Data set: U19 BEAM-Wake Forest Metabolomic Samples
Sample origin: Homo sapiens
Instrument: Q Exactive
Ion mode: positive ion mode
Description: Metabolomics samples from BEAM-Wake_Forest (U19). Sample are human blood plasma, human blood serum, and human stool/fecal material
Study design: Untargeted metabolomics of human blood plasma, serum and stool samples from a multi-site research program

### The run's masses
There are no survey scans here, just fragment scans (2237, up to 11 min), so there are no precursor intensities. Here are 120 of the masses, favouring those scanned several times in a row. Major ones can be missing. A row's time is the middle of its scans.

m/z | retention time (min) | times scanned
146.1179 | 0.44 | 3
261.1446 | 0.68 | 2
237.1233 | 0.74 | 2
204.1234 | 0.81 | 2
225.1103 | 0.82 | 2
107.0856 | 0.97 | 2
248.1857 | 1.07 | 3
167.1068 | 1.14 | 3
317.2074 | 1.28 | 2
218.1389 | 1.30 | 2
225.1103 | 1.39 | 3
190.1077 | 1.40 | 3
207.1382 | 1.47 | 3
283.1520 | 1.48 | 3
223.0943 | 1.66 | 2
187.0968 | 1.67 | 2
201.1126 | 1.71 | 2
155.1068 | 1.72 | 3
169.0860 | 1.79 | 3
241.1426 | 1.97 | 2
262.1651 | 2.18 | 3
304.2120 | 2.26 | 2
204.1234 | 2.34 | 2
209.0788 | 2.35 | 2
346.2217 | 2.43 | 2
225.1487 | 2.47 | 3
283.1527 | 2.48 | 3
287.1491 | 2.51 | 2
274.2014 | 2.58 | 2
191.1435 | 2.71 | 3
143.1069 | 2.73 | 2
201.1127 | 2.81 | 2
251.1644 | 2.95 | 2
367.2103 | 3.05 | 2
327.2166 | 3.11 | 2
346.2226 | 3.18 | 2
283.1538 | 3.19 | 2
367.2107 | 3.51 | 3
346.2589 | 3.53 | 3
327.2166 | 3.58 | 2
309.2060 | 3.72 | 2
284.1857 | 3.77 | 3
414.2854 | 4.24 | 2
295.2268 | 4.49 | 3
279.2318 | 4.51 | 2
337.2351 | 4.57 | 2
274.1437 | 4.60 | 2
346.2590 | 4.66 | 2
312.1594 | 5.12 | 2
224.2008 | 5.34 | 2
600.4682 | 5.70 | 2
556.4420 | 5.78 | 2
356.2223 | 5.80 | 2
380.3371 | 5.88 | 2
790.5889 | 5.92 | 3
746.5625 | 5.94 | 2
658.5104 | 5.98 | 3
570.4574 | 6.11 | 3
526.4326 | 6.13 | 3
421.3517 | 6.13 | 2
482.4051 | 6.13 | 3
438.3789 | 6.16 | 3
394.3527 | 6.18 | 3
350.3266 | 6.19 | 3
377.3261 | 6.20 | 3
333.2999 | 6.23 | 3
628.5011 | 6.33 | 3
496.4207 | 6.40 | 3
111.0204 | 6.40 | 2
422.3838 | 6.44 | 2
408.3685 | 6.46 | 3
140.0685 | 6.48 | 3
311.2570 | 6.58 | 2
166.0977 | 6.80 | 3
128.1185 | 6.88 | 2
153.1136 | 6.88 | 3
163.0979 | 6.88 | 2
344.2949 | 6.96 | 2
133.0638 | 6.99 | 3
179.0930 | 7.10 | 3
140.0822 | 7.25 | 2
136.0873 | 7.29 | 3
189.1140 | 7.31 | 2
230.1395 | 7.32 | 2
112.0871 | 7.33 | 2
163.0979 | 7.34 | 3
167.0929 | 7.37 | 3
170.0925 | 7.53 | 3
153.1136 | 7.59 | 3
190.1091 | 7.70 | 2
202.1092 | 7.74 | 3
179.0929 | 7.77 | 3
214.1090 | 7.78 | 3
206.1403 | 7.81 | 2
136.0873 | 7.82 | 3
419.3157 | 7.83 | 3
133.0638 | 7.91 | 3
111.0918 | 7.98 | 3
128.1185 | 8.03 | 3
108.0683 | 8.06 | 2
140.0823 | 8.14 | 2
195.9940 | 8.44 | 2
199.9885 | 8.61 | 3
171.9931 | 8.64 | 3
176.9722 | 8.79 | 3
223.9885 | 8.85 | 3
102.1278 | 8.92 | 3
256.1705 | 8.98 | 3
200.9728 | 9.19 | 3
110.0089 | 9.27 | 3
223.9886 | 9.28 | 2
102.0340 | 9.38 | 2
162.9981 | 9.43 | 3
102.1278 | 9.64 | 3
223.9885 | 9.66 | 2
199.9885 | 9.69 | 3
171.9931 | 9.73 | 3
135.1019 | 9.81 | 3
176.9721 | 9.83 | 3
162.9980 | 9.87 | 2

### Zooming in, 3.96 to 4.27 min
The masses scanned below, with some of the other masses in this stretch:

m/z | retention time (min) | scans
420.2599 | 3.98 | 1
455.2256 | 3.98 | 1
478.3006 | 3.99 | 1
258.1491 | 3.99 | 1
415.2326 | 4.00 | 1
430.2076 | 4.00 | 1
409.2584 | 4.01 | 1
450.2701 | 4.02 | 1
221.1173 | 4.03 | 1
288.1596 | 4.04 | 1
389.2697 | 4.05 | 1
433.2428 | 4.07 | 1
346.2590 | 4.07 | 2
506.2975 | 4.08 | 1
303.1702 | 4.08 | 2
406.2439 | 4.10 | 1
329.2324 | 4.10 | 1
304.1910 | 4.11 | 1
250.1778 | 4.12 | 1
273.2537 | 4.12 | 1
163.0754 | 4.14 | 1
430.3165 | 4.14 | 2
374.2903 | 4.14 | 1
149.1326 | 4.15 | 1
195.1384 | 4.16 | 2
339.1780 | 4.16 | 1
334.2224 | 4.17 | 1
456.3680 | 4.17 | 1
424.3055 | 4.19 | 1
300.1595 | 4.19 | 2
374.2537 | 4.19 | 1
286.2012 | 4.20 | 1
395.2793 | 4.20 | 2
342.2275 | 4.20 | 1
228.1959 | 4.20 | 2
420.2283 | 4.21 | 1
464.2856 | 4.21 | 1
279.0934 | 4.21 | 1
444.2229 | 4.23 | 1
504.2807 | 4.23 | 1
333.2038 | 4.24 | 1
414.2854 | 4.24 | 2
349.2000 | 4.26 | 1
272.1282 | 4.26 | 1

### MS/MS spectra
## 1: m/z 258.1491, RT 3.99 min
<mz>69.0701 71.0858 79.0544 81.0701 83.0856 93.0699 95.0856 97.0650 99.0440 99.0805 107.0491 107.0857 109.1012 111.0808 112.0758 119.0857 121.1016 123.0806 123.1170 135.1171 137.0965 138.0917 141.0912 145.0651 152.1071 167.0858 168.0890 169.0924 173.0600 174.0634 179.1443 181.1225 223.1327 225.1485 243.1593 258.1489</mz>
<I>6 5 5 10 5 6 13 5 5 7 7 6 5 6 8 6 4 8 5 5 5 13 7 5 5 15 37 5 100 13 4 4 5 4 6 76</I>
Best ion formula, uncertain: C16H20NO2+.
Fragment ions:
258.1489 = C16H20NO2+ precursor
181.1225 = C11H17O2+ (C5H3N lost)
173.0600 = C11H9O2+ (C5H11N lost)
167.0858 = C13H11+ (C3H9NO2 lost)
152.1071 = C9H14NO+ (C7H6O lost)
145.0651 = C10H9O+ (C6H11NO lost)
141.0912 = C8H13O2+ (C8H7N lost)
138.0917 = C8H12NO+ (C8H8O lost)
137.0965 = C9H13O+ (C7H7NO lost)
135.1171 = C10H15+ (C6H5NO2 lost)
123.1170 = C9H15+ (C7H5NO2 lost)
123.0806 = C8H11O+ (C8H9NO lost)
121.1016 = C9H13+ (C7H7NO2 lost)
119.0857 = C9H11+ (C7H9NO2 lost)
112.0758 = C6H10NO+ (C10H10O lost)
111.0808 = C7H11O+ (C9H9NO lost)
109.1012 = C8H13+ (C8H7NO2 lost)
107.0857 = C8H11+ (C8H9NO2 lost)
107.0491 = C7H7O+ (C9H13NO lost)
99.0805 = C6H11O+ (C10H9NO lost)
99.0440 = C5H7O2+ (C11H13N lost)
97.0650 = C6H9O+ (C10H11NO lost)
95.0856 = C7H11+ (C9H9NO2 lost)
93.0699 = C7H9+ (C9H11NO2 lost)
83.0856 = C6H11+ (C10H9NO2 lost)
81.0701 = C6H9+ (C10H11NO2 lost)
79.0544 = C6H7+ (C10H13NO2 lost)
71.0858 = C5H11+ (C11H9NO2 lost)
69.0701 = C5H9+ (C11H11NO2 lost)

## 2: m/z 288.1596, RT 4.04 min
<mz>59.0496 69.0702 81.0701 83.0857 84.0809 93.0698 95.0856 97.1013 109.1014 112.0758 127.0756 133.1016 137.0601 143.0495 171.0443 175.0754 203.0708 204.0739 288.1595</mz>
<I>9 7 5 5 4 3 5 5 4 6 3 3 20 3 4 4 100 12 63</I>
Ion formula C17H22NO3+; adduct and structure open.
Fragment ions:
288.1595 = C17H22NO3+ precursor
203.0708 = C12H11O3+ (C5H11N lost)
175.0754 = C11H11O2+ (C6H11NO lost)
137.0601 = C8H9O2+ (C9H13NO lost)
112.0758 = C6H10NO+ (C11H12O2 lost)
109.1014 = C8H13+ (C9H9NO3 lost)
97.1013 = C7H13+ (C10H9NO3 lost)
95.0856 = C7H11+ (C10H11NO3 lost)
83.0857 = C6H11+
81.0701 = C6H9+
69.0702 = C5H9+
59.0496 = C3H7O+

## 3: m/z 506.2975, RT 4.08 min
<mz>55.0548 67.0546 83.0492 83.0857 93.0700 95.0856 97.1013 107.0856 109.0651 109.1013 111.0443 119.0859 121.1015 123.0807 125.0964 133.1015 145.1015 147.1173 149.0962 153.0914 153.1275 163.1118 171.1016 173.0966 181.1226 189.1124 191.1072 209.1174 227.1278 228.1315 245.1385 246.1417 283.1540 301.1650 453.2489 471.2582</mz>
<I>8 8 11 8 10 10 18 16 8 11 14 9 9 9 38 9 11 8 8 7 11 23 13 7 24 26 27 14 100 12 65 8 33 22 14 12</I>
Best ion formula, uncertain: C24H44NO10+.
Fragment ions:
471.2582 = C24H39O9+ (H2O + NH3 lost)
453.2489 = C24H37O8+ (2 H2O + NH3 lost)
301.1650 = C15H25O6+
283.1540 = C15H23O5+
245.1385 = C12H21O5+
227.1278 = C12H19O4+
209.1174 = C12H17O3+
191.1072 = C12H15O2+
189.1124 = C9H17O4+
181.1226 = C11H17O2+
173.0966 = C12H13O+
171.1016 = C9H15O3+
163.1118 = C11H15O+
153.1275 = C10H17O+
153.0914 = C9H13O2+
149.0962 = C10H13O+
147.1173 = C11H15+
145.1015 = C11H13+
133.1015 = C10H13+
125.0964 = C8H13O+
123.0807 = C8H11O+
121.1015 = C9H13+
119.0859 = C9H11+
111.0443 = C6H7O2+
109.1013 = C8H13+
109.0651 = C7H9O+
107.0856 = C8H11+
97.1013 = C7H13+
95.0856 = C7H11+
93.0700 = C7H9+
83.0857 = C6H11+
83.0492 = C5H7O+
67.0546 = C5H7+
55.0548 = C4H7+

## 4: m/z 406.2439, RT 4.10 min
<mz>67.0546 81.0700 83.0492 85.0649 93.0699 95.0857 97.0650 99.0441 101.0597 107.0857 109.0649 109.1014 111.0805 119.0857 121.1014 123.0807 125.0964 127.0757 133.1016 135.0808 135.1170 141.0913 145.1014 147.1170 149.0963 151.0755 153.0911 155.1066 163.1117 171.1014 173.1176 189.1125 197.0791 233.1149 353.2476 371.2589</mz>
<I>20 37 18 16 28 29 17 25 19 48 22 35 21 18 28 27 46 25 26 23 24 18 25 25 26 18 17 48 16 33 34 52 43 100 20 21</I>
Best ion formula, uncertain: C19H36NO8+.
Fragment ions:
189.1125 = C9H17O4+
173.1176 = C9H17O3+
171.1014 = C9H15O3+
163.1117 = C11H15O+
155.1066 = C9H15O2+
153.0911 = C9H13O2+
151.0755 = C9H11O2+
149.0963 = C10H13O+
147.1170 = C11H15+
145.1014 = C11H13+
141.0913 = C8H13O2+
135.1170 = C10H15+
135.0808 = C9H11O+
133.1016 = C10H13+
127.0757 = C7H11O2+
125.0964 = C8H13O+
123.0807 = C8H11O+
121.1014 = C9H13+
119.0857 = C9H11+
111.0805 = C7H11O+
109.1014 = C8H13+
109.0649 = C7H9O+
107.0857 = C8H11+
101.0597 = C5H9O2+
99.0441 = C5H7O2+
97.0650 = C6H9O+
95.0857 = C7H11+
93.0699 = C7H9+
85.0649 = C5H9O+
83.0492 = C5H7O+
81.0700 = C6H9+
67.0546 = C5H7+
Possible structures for C19H32O8 [M+NH4]+ (probability):
0.39 9-(8-carboxyoctanoyloxymethoxy)-9-oxononanoic acid, O=C(O)CCCCCCCC(=O)OCOC(=O)CCCCCCCC(=O)O
0.61 not listed

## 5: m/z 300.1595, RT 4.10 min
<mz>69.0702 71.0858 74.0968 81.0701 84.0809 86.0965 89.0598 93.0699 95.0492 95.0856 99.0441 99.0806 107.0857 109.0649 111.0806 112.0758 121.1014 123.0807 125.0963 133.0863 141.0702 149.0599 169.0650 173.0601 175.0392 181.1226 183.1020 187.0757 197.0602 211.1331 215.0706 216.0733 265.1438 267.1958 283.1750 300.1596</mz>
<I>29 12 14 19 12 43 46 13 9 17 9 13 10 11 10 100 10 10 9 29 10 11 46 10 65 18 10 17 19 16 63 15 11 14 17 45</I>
Ion C18H22NO3+, likely [M+H]+ of C18H21NO3; structure open.
Fragment ions:
300.1596 = C18H22NO3+ precursor
215.0706 = C13H11O3+ (C5H11N lost)
211.1331 = C12H19O3+ (C6H3N lost)
197.0602 = C13H9O2+ (C5H13NO lost)
187.0757 = C12H11O2+ (C6H11NO lost)
183.1020 = C10H15O3+ (C8H7N lost)
181.1226 = C11H17O2+ (C7H5NO lost)
175.0392 = C10H7O3+ (C8H15N lost)
173.0601 = C11H9O2+ (C7H13NO lost)
169.0650 = C12H9O+ (C6H13NO2 lost)
149.0599 = C9H9O2+ (C9H13NO lost)
141.0702 = C11H9+ (C7H13NO3 lost)
125.0963 = C8H13O+ (C10H9NO2 lost)
123.0807 = C8H11O+ (C10H11NO2 lost)
121.1014 = C9H13+ (C9H9NO3 lost)
112.0758 = C6H10NO+ (C12H12O2 lost)
111.0806 = C7H11O+ (C11H11NO2 lost)
109.0649 = C7H9O+ (C11H13NO2 lost)
107.0857 = C8H11+ (C10H11NO3 lost)
99.0806 = C6H11O+
99.0441 = C5H7O2+
95.0856 = C7H11+
95.0492 = C6H7O+
93.0699 = C7H9+
86.0965 = C5H12N+
84.0809 = C5H10N+
81.0701 = C6H9+
74.0968 = C4H12N+
71.0858 = C5H11+
69.0702 = C5H9+
Possible structures for C18H21NO3 [M+H]+ (probability):
0.49 O=C(C=CC=CC=Cc1ccc(O)c(O)c1)N1CCCCC1
0.51 not listed

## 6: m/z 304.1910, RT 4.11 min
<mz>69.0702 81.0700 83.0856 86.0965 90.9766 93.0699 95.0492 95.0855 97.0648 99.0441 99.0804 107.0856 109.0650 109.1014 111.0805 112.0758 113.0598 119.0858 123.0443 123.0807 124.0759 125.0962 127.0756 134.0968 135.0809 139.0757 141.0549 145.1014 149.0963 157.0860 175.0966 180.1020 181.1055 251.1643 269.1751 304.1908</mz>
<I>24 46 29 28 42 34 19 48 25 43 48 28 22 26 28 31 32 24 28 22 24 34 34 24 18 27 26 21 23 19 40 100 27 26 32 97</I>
Best ion formula, uncertain: C18H26NO3+.
Fragment ions:
304.1908 = C18H26NO3+ precursor
251.1643 = C15H23O3+ (C3H3N lost)
180.1020 = C10H14NO2+ (C8H12O lost)
157.0860 = C8H13O3+ (C10H13N lost)
149.0963 = C10H13O+ (C8H13NO2 lost)
145.1014 = C11H13+ (C7H13NO3 lost)
141.0549 = C7H9O3+ (C11H17N lost)
139.0757 = C8H11O2+ (C10H15NO lost)
135.0809 = C9H11O+ (C9H15NO2 lost)
134.0968 = C9H12N+ (C9H14O3 lost)
127.0756 = C7H11O2+ (C11H15NO lost)
125.0962 = C8H13O+ (C10H13NO2 lost)
124.0759 = C7H10NO+ (C11H16O2 lost)
123.0807 = C8H11O+ (C10H15NO2 lost)
123.0443 = C7H7O2+ (C11H19NO lost)
119.0858 = C9H11+ (C9H15NO3 lost)
113.0598 = C6H9O2+ (C12H17NO lost)
112.0758 = C6H10NO+ (C12H16O2 lost)
111.0805 = C7H11O+ (C11H15NO2 lost)
109.1014 = C8H13+ (C10H13NO3 lost)
109.0650 = C7H9O+ (C11H17NO2 lost)
107.0856 = C8H11+ (C10H15NO3 lost)
99.0804 = C6H11O+
99.0441 = C5H7O2+
97.0648 = C6H9O+
95.0855 = C7H11+
95.0492 = C6H7O+
93.0699 = C7H9+
86.0965 = C5H12N+
83.0856 = C6H11+
81.0700 = C6H9+
69.0702 = C5H9+

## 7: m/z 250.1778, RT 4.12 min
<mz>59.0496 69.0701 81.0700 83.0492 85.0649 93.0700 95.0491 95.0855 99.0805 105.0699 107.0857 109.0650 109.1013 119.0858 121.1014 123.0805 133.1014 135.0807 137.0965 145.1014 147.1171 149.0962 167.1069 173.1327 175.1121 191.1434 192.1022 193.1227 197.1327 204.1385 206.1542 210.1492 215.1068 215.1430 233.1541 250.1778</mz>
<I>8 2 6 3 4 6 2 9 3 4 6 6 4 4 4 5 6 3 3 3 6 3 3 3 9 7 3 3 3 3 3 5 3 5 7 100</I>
Ion formula C13H25NNaO2+; adduct and structure open. Likely class: Fatty Acyls. This ion alone may not settle the call.
Fragment ions:
250.1778 = C13H25NNaO2+ precursor
191.1434 = C13H19O+
173.1327 = C13H17+
167.1069 = C10H15O2+
149.0962 = C10H13O+
147.1171 = C11H15+
145.1014 = C11H13+
137.0965 = C9H13O+
135.0807 = C9H11O+
133.1014 = C10H13+
123.0805 = C8H11O+
121.1014 = C9H13+
119.0858 = C9H11+
109.1013 = C8H13+ (C5H12NNaO2 lost)
109.0650 = C7H9O+
107.0857 = C8H11+
105.0699 = C8H9+
99.0805 = C6H11O+ (C7H14NNaO lost)
95.0855 = C7H11+ (C6H14NNaO2 lost)
95.0491 = C6H7O+
93.0700 = C7H9+
85.0649 = C5H9O+ (C8H16NNaO lost)
83.0492 = C5H7O+ (C8H18NNaO lost)
81.0700 = C6H9+ (C7H16NNaO2 lost)
69.0701 = C5H9+ (C8H16NNaO2 lost)
59.0496 = C3H7O+ (C10H18NNaO lost)

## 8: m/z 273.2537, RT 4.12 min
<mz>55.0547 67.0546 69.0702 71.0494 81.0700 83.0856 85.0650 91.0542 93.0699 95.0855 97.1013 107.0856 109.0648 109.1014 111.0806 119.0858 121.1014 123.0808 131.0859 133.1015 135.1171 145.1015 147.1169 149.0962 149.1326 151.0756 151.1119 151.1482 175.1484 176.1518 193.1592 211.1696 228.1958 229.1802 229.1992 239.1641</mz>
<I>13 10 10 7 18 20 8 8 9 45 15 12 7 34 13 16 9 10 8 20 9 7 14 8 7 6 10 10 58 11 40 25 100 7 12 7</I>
Precursor loses C2H7N to 228.1958. By mass alone: 151.1482 C11H19+, 109.1014 C8H13+, 97.1013 C7H13+, 95.0855 C7H11+, 85.0650 C5H9O+, 83.0856 C6H11+, 81.0700 C6H9+, 71.0494 C4H7O+, 69.0702 C5H9+, 67.0546 C5H7+, 55.0547 C4H7+. Ranked ion formulas (unconfirmed): C15H33N2O2+, score 0.22.

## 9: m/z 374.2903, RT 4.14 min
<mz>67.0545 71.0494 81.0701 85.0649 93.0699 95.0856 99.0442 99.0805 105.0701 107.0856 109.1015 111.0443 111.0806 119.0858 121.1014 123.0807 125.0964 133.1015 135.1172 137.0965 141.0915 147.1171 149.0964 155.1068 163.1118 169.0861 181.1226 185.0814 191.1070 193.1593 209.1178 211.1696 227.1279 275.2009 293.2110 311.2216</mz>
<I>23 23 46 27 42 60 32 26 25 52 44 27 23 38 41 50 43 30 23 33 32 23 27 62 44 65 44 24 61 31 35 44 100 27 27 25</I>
Ion C20H40NO5+, likely [M+NH4]+ of C20H36O5; structure open. A better scan would help confirm this.
Fragment ions:
311.2216 = C18H31O4+
293.2110 = C18H29O3+
275.2009 = C18H27O2+
211.1696 = C13H23O2+ (C7H17NO3 lost)
193.1593 = C13H21O+
191.1070 = C12H15O2+
185.0814 = C9H13O4+
181.1226 = C11H17O2+
169.0861 = C9H13O3+
163.1118 = C11H15O+
155.1068 = C9H15O2+
149.0964 = C10H13O+
147.1171 = C11H15+
141.0915 = C8H13O2+
137.0965 = C9H13O+
135.1172 = C10H15+
133.1015 = C10H13+
125.0964 = C8H13O+
123.0807 = C8H11O+
121.1014 = C9H13+
119.0858 = C9H11+
111.0806 = C7H11O+
111.0443 = C6H7O2+
109.1015 = C8H13+
107.0856 = C8H11+
105.0701 = C8H9+
99.0805 = C6H11O+
99.0442 = C5H7O2+
95.0856 = C7H11+
93.0699 = C7H9+
85.0649 = C5H9O+
81.0701 = C6H9+
71.0494 = C4H7O+
67.0545 = C5H7+

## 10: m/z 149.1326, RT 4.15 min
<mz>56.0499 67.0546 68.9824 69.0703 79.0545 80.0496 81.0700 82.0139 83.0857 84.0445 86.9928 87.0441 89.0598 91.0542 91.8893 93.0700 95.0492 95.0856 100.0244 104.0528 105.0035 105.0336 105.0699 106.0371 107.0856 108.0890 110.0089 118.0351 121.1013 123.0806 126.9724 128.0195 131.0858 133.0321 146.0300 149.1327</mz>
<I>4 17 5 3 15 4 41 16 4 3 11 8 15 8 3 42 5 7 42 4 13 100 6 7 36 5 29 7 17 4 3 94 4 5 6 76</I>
Ion formula C11H17+; adduct and structure open.

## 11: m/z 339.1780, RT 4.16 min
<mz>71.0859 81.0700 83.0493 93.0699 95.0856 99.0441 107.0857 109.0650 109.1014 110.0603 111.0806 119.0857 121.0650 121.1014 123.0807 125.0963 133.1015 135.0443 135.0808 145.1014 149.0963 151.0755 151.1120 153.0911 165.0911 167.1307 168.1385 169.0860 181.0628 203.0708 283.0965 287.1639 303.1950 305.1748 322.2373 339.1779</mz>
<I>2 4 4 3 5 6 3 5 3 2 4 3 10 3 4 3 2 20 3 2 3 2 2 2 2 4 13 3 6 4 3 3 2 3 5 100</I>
Ion C16H28NaO6+, likely [M+Na]+ of C16H28O6; structure open. This ion alone may not settle the call.
Fragment ions:
339.1779 = C16H28NaO6+ precursor
169.0860 = C9H13O3+ (C7H15NaO3 lost)
165.0911 = C10H13O2+
153.0911 = C9H13O2+ (C7H15NaO4 lost)
151.1120 = C10H15O+ (C6H13NaO5 lost)
151.0755 = C9H11O2+
149.0963 = C10H13O+
145.1014 = C11H13+
135.0808 = C9H11O+
135.0443 = C8H7O2+
133.1015 = C10H13+
125.0963 = C8H13O+
123.0807 = C8H11O+
121.1014 = C9H13+
121.0650 = C8H9O+
119.0857 = C9H11+
111.0806 = C7H11O+
109.1014 = C8H13+
109.0650 = C7H9O+
107.0857 = C8H11+
99.0441 = C5H7O2+
95.0856 = C7H11+
93.0699 = C7H9+
83.0493 = C5H7O+
81.0700 = C6H9+
71.0859 = C5H11+

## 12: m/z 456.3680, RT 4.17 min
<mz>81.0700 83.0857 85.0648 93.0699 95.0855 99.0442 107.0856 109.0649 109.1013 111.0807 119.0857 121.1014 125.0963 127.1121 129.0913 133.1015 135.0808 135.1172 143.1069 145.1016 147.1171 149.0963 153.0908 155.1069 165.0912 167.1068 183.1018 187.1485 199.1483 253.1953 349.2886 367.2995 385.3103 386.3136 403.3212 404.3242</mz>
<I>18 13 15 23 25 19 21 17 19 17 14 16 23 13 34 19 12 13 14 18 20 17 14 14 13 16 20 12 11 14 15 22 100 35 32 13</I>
Tentatively CC(CCC(O)CCO)C1CCC2C3C(O)CC4CC(O)CCC4(C)C3CC(O)C12C or a related isomer (C26H46O5, [M+NH4]+). A better scan would help confirm this.
Fragment ions:
403.3212 = C26H43O3+ (2 H2O + NH3 lost)
385.3103 = C26H41O2+
367.2995 = C26H39O+
199.1483 = C15H19+
187.1485 = C14H19+
183.1018 = C10H15O3+
167.1068 = C10H15O2+
165.0912 = C10H13O2+
155.1069 = C9H15O2+
153.0908 = C9H13O2+
149.0963 = C10H13O+
147.1171 = C11H15+
145.1016 = C11H13+
143.1069 = C8H15O2+
135.1172 = C10H15+
135.0808 = C9H11O+
133.1015 = C10H13+
129.0913 = C7H13O2+
127.1121 = C8H15O+
125.0963 = C8H13O+
121.1014 = C9H13+
119.0857 = C9H11+
111.0807 = C7H11O+
109.1013 = C8H13+
109.0649 = C7H9O+
107.0856 = C8H11+
99.0442 = C5H7O2+
95.0855 = C7H11+
93.0699 = C7H9+
85.0648 = C5H9O+
83.0857 = C6H11+
81.0700 = C6H9+

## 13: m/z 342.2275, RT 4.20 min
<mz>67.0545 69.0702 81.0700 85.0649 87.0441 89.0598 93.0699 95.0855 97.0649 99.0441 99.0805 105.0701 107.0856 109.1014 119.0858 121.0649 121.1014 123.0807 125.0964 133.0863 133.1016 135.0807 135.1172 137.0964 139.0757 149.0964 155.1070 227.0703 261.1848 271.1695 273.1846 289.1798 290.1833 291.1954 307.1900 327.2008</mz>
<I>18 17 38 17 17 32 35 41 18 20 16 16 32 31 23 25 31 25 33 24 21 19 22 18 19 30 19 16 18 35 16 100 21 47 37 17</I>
Best ion formula, uncertain: C18H32NO5+.
Fragment ions:
307.1900 = C18H27O4+ (H2O + NH3 lost)
289.1798 = C18H25O3+ (2 H2O + NH3 lost)
271.1695 = C18H23O2+
261.1848 = C17H25O2+
155.1070 = C9H15O2+ (C9H17NO3 lost)
149.0964 = C10H13O+ (C8H19NO4 lost)
139.0757 = C8H11O2+
137.0964 = C9H13O+
135.1172 = C10H15+
135.0807 = C9H11O+
133.1016 = C10H13+
125.0964 = C8H13O+
123.0807 = C8H11O+
121.1014 = C9H13+
121.0649 = C8H9O+
119.0858 = C9H11+
109.1014 = C8H13+
107.0856 = C8H11+
105.0701 = C8H9+
99.0805 = C6H11O+
99.0441 = C5H7O2+
97.0649 = C6H9O+
95.0855 = C7H11+
93.0699 = C7H9+
87.0441 = C4H7O2+
85.0649 = C5H9O+
81.0700 = C6H9+
69.0702 = C5H9+
67.0545 = C5H7+

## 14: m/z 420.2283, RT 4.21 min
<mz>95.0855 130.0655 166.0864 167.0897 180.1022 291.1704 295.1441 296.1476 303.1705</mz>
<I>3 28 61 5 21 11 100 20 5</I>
Best ion formula, uncertain: C25H30N3O3+.
Fragment ions:
303.1705 = C17H23N2O3+ (C8H7N lost)
295.1441 = C18H19N2O2+ (C7H11NO lost)
291.1704 = C16H23N2O3+ (C9H7N lost)
180.1022 = C10H14NO2+
166.0864 = C9H12NO2+
130.0655 = C9H8N+

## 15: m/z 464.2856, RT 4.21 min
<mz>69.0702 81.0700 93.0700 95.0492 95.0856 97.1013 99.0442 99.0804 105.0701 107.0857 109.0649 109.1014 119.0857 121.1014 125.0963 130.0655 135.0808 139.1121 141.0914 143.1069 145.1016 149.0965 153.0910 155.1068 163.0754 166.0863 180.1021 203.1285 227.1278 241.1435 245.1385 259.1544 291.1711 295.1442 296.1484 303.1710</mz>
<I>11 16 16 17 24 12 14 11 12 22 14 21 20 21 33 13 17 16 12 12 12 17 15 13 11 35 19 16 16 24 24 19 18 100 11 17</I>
Best ion formula, uncertain: C22H42NO9+. A better scan would help confirm this.
Fragment ions:
259.1544 = C13H23O5+
245.1385 = C12H21O5+
241.1435 = C13H21O4+
227.1278 = C12H19O4+
203.1285 = C10H19O4+
180.1021 = C10H14NO2+
166.0863 = C9H12NO2+
163.0754 = C10H11O2+
155.1068 = C9H15O2+
153.0910 = C9H13O2+
149.0965 = C10H13O+
145.1016 = C11H13+
143.1069 = C8H15O2+
141.0914 = C8H13O2+
139.1121 = C9H15O+
135.0808 = C9H11O+
125.0963 = C8H13O+
121.1014 = C9H13+
119.0857 = C9H11+
109.1014 = C8H13+
109.0649 = C7H9O+
107.0857 = C8H11+
105.0701 = C8H9+
99.0804 = C6H11O+
99.0442 = C5H7O2+
97.1013 = C7H13+
95.0856 = C7H11+
95.0492 = C6H7O+
93.0700 = C7H9+
81.0700 = C6H9+
69.0702 = C5H9+

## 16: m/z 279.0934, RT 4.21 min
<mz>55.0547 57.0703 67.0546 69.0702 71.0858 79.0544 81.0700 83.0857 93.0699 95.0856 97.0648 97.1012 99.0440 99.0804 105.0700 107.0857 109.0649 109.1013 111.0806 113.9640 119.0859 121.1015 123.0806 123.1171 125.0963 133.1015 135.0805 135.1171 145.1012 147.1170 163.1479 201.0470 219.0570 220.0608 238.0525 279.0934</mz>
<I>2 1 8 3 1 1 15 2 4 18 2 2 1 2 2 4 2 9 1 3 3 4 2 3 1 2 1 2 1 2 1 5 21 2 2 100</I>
Ion formula C18H16OP+; adduct and structure open.

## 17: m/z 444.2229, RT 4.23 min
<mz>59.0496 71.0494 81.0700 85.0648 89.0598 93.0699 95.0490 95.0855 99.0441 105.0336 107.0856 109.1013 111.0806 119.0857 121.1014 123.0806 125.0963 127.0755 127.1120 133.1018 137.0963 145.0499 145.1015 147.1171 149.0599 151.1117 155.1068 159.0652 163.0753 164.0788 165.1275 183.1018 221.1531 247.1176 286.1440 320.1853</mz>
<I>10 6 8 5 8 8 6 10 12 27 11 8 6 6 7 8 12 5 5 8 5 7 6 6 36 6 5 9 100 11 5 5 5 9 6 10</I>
Ion C21H34NO9+, likely [M+NH4]+ of C21H30O9; structure open.
Fragment ions:
320.1853 = C18H26NO4+ (C3H8O5 lost)
247.1176 = C11H19O6+ (C10H15NO3 lost)
221.1531 = C14H21O2+
183.1018 = C10H15O3+
165.1275 = C11H17O+
163.0753 = C10H11O2+
159.0652 = C7H11O4+
155.1068 = C9H15O2+
151.1117 = C10H15O+
149.0599 = C9H9O2+
147.1171 = C11H15+
145.1015 = C11H13+
145.0499 = C6H9O4+
137.0963 = C9H13O+
133.1018 = C10H13+
127.1120 = C8H15O+
127.0755 = C7H11O2+
125.0963 = C8H13O+
123.0806 = C8H11O+
121.1014 = C9H13+
119.0857 = C9H11+
111.0806 = C7H11O+
109.1013 = C8H13+
107.0856 = C8H11+
105.0336 = C7H5O+
99.0441 = C5H7O2+
95.0855 = C7H11+
95.0490 = C6H7O+
93.0699 = C7H9+
89.0598 = C4H9O2+
85.0648 = C5H9O+
81.0700 = C6H9+
71.0494 = C4H7O+
59.0496 = C3H7O+

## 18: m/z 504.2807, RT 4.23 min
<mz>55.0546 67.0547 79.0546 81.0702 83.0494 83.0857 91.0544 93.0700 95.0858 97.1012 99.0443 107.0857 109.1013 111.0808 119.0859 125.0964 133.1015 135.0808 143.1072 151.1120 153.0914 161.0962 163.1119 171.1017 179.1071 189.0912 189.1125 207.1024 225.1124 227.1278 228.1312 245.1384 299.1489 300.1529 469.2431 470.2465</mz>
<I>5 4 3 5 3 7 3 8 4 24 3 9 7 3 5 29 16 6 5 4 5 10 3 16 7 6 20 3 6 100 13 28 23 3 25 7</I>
Precursor loses H2O + NH3 to 469.2431. Ranked ion formulas (unconfirmed): C24H42NO10+, score 0.82. Top candidate: [M+NH4]+ of C24H38O10. Under C24H42NO10+: fragment formulas: 469.2431 C24H37O9+, 299.1489 C15H23O6+, 245.1384 C12H21O5+, 227.1278 C12H19O4+, 225.1124 C12H17O4+, 189.1125 C9H17O4+, 189.0912 C12H13O2+, 179.1071 C11H15O2+, 171.1017 C9H15O3+, 161.0962 C11H13O+, 153.0914 C9H13O2+, 143.1072 C8H15O2+, 135.0808 C9H11O+, 133.1015 C10H13+, 125.0964 C8H13O+, 119.0859 C9H11+, 109.1013 C8H13+, 107.0857 C8H11+, 97.1012 C7H13+, 93.0700 C7H9+, 83.0857 C6H11+, 81.0702 C6H9+, 55.0546 C4H7+.

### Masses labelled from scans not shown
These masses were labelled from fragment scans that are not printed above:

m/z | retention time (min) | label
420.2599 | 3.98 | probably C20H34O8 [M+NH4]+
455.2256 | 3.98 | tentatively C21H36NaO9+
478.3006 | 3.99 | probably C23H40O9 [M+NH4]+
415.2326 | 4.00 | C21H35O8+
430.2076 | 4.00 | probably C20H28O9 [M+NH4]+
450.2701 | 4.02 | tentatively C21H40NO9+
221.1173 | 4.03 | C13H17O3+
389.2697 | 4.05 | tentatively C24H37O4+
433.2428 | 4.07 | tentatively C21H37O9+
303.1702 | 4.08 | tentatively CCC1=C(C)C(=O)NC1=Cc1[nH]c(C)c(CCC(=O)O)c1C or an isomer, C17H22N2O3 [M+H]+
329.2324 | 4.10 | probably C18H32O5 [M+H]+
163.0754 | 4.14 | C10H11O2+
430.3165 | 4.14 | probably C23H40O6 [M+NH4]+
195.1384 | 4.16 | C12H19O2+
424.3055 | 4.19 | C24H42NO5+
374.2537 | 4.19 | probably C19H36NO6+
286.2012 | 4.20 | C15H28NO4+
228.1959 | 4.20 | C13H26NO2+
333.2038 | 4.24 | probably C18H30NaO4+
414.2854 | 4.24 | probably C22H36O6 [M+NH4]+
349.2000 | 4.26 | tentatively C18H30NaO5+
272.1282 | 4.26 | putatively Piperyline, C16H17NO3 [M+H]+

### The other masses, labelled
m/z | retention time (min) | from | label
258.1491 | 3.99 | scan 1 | tentatively C16H20NO2+
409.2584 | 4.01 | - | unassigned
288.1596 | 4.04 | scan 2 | C17H22NO3+
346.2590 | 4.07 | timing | probably [M+NH4]+ of the molecule that gives 329.2324 (C18H32O5)
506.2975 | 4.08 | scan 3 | tentatively C24H44NO10+
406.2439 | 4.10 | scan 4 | tentatively C19H36NO8+
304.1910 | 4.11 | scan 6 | tentatively C18H26NO3+
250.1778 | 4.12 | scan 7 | probably C13H25NNaO2+
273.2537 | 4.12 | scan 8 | unassigned
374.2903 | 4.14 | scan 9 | probably C20H36O5 [M+NH4]+
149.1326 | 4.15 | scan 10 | probably C11H17+
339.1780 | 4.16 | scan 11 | probably C16H28O6 [M+Na]+
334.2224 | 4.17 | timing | probably [M+NH4]+ of the molecule that gives 339.1780 (C16H28O6)
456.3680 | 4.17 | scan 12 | tentatively CC(CCC(O)CCO)C1CCC2C3C(O)CC4CC(O)CCC4(C)C3CC(O)C12C or an isomer, C26H46O5 [M+NH4]+
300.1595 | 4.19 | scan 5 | probably C18H21NO3 [M+H]+
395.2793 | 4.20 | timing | probably [M+H-H2O]+ of the molecule that gives 430.3165 (C23H40O6)
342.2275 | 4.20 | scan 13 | tentatively C18H32NO5+
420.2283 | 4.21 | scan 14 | tentatively C25H30N3O3+
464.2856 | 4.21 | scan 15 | tentatively C22H42NO9+
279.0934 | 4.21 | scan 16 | probably C18H16OP+
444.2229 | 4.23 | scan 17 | probably C21H30O9 [M+NH4]+
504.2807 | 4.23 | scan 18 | unassigned

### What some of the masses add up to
- At 4.10 min, 2 masses probably come from one molecule, C18H32O5: 329.2324 [M+H]+ and 346.2590 [M+NH4]+.
- At 4.14 min, 2 masses probably come from one molecule, C23H40O6: 430.3165 [M+NH4]+ and 395.2793 [M+H-H2O]+.
- At 4.16 min, 2 masses probably come from one molecule, C16H28O6: 339.1780 [M+Na]+ and 334.2224 [M+NH4]+.